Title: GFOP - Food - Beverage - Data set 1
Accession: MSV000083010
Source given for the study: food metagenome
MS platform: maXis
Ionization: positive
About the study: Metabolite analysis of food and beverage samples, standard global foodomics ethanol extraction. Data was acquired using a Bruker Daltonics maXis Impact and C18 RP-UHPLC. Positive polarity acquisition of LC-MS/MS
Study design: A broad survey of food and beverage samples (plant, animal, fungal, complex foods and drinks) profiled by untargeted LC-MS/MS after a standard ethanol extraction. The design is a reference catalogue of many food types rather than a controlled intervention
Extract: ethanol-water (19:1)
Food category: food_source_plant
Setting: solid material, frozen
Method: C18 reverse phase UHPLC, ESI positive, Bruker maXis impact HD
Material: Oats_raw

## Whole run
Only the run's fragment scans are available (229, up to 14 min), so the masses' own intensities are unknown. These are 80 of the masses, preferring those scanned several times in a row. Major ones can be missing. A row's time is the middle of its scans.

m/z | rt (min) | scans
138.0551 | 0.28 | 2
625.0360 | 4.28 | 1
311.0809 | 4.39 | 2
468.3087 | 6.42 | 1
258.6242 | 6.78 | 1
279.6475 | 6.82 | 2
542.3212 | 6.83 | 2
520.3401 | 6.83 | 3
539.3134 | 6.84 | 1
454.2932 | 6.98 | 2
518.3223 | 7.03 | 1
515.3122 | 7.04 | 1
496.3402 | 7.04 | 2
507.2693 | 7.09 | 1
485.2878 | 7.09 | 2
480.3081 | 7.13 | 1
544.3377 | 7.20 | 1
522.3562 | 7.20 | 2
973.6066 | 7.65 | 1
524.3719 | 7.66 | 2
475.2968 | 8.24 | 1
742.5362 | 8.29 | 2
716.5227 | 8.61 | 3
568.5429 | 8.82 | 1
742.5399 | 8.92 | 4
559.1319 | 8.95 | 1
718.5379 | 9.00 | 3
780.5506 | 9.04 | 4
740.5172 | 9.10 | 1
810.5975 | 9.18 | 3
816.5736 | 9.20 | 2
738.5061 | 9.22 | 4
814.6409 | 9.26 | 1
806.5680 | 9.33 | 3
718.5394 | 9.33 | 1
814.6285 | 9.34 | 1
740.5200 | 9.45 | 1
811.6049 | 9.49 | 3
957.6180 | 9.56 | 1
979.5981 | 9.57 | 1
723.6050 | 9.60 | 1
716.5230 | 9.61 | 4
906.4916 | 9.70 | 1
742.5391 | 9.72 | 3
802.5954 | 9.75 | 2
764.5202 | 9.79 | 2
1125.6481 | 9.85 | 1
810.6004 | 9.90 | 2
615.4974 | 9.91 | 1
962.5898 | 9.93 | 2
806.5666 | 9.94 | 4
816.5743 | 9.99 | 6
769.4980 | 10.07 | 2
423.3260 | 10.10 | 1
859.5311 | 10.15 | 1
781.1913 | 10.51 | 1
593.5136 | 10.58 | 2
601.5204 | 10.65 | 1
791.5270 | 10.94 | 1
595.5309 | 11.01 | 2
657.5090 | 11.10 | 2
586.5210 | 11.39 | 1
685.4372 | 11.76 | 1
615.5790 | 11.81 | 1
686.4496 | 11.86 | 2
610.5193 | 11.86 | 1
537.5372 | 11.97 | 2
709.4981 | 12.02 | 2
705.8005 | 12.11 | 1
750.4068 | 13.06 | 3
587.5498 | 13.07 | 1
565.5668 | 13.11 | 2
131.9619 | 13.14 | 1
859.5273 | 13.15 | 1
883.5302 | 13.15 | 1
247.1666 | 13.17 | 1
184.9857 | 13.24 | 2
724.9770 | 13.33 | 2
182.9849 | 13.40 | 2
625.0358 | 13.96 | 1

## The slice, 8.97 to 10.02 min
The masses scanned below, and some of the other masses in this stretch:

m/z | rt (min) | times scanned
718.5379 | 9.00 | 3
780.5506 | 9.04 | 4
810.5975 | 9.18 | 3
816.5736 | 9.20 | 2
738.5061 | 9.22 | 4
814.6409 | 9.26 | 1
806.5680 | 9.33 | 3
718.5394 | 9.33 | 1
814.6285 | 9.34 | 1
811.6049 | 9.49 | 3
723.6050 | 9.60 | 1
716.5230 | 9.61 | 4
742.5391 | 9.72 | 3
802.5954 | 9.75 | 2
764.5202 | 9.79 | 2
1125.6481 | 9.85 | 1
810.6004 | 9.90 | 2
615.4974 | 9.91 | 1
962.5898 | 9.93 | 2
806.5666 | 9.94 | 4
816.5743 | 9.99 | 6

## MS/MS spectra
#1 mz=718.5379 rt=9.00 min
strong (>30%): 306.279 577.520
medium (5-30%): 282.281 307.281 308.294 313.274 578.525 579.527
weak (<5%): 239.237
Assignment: phosphatidylethanolamine; PE 34:1; C39H76NO8P; [M+H]+.
Assigned peaks:
239.237: C16H31O+
282.281: C18H36NO+
306.279: C20H36NO+
308.294: C20H38NO+
313.274: C19H37O3+
577.520: C37H69O4+ (loss of C2H8NO4P)

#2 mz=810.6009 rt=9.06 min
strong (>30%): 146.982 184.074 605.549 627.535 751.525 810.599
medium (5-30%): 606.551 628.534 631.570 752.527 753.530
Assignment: The ion is C44H86NNaO8P+. (p = 0.95). Class: Glycerophospholipids.
Assigned peaks:
146.982: C2H5NaO4P+
751.525: C41H77NaO8P+ (loss of C3H9N)
810.599: C44H86NNaO8P+ (precursor)

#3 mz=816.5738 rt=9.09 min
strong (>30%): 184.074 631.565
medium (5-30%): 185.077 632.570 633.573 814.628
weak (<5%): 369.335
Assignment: Level 3: PS 38:2 | C44H82NO10P | [M+H]+.
Assigned peaks:
631.565: C41H75O4+ (loss of C3H8NO6P)

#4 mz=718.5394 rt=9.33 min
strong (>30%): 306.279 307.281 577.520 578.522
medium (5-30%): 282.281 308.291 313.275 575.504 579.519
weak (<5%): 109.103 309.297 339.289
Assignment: phosphatidylethanolamine; PE 34:1; C39H76NO8P; [M+H]+.
Assigned peaks:
282.281: C18H36NO+
306.279: C20H36NO+
313.275: C19H37O3+
339.289: C21H39O3+
575.504: C37H67O4+
577.520: C37H69O4+ (loss of C2H8NO4P)

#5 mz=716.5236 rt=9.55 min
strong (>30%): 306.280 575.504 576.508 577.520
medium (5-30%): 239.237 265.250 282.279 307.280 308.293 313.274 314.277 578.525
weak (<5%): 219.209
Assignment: Fragments are those of a phosphatidylethanolamine. Mass fits PE 34:2, C39H74NO8P, as [M+H]+.
Assigned peaks:
239.237: C16H31O+
282.279: C18H36NO+
306.280: C20H36NO+
313.274: C19H37O3+
575.504: C37H67O4+ (loss of C2H8NO4P)
577.520: C37H69O4+ (loss of C2H6NO4P)

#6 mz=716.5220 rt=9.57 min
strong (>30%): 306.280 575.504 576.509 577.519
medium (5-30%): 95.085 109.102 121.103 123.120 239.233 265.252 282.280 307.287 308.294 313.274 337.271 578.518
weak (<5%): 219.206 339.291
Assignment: PE 34:2, C39H74NO8P, [M+H]+; phosphatidylethanolamine by its class-specific fragments.
Assigned peaks:
95.085: C7H11+
109.102: C8H13+
282.280: C18H36NO+
306.280: C20H36NO+
308.294: C20H38NO+
313.274: C19H37O3+
339.291: C21H39O3+
575.504: C37H67O4+ (loss of C2H8NO4P)
577.519: C37H69O4+ (loss of C2H6NO4P)
578.518: C36H68NO4+ (loss of C3H7O4P)

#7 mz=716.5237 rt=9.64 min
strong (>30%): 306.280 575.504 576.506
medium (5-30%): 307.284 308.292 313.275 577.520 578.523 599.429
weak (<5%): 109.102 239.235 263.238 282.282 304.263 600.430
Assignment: [M+H]+ of PE 34:2, C39H74NO8P (rule-based lipid annotation).
Assigned peaks:
109.102: C8H13+
263.238: C18H31O+
282.282: C18H36NO+
306.280: C20H36NO+
313.275: C19H37O3+
575.504: C37H67O4+ (loss of C2H8NO4P)
577.520: C37H69O4+ (loss of C2H6NO4P)

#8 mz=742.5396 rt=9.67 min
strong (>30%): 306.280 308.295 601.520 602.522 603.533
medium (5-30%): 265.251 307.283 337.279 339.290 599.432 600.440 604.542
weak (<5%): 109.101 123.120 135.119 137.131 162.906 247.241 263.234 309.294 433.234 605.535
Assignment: Lipid: PE 36:3 (C41H76NO8P, [M+H]+).
Assigned peaks:
306.280: C20H36NO+
308.295: C20H38NO+
339.290: C21H39O3+
599.432: C33H62NO6P+•
600.440: C33H63NO6P+ (loss of C8H14O2)
601.520: C39H69O4+ (loss of C2H8NO4P)
604.542: C39H72O4+•

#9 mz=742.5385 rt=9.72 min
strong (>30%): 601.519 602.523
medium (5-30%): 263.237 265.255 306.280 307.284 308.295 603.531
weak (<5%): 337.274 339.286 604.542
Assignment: [M+H]+ of PE 36:3, C41H76NO8P (rule-based lipid annotation).
Assigned peaks:
263.237: C18H31O+
265.255: C18H33O+
306.280: C20H36NO+
308.295: C20H38NO+
601.519: C39H69O4+ (loss of C2H8NO4P)

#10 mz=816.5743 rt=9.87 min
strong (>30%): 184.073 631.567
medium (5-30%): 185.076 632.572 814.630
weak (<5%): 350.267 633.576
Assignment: PS 38:2, C44H82NO10P, [M+H]+; phosphatidylserine by its class-specific fragments.
Assigned peaks:
631.567: C41H75O4+ (loss of C3H8NO6P)

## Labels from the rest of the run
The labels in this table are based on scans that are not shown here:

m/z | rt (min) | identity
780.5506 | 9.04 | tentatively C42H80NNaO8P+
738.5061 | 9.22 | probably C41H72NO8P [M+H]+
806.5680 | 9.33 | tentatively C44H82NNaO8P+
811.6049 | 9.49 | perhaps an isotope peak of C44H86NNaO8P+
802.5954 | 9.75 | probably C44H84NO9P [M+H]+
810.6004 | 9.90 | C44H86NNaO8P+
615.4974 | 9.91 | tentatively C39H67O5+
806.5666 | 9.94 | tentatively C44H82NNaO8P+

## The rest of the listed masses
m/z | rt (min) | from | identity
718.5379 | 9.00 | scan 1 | PE 34:1, C39H76NO8P [M+H]+
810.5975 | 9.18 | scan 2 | C44H86NNaO8P+
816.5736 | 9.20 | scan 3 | PS 38:2, C44H82NO10P [M+H]+
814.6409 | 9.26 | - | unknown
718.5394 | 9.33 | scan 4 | PE 34:1, C39H76NO8P [M+H]+
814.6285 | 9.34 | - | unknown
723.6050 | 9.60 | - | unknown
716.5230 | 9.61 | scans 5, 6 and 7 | PE 34:2, C39H74NO8P [M+H]+
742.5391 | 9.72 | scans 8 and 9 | PE 36:3, C41H76NO8P [M+H]+
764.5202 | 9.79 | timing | probably [M+Na]+ of the molecule that gives 742.5391 (PE 36:3)
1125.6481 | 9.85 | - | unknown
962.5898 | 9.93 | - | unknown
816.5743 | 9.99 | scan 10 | PS 38:2, C44H82NO10P [M+H]+

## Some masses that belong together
- At 9.72 min, 2 masses probably come from one molecule, PE 36:3 (C41H76NO8P): 742.5391 [M+H]+ and 764.5202 [M+Na]+.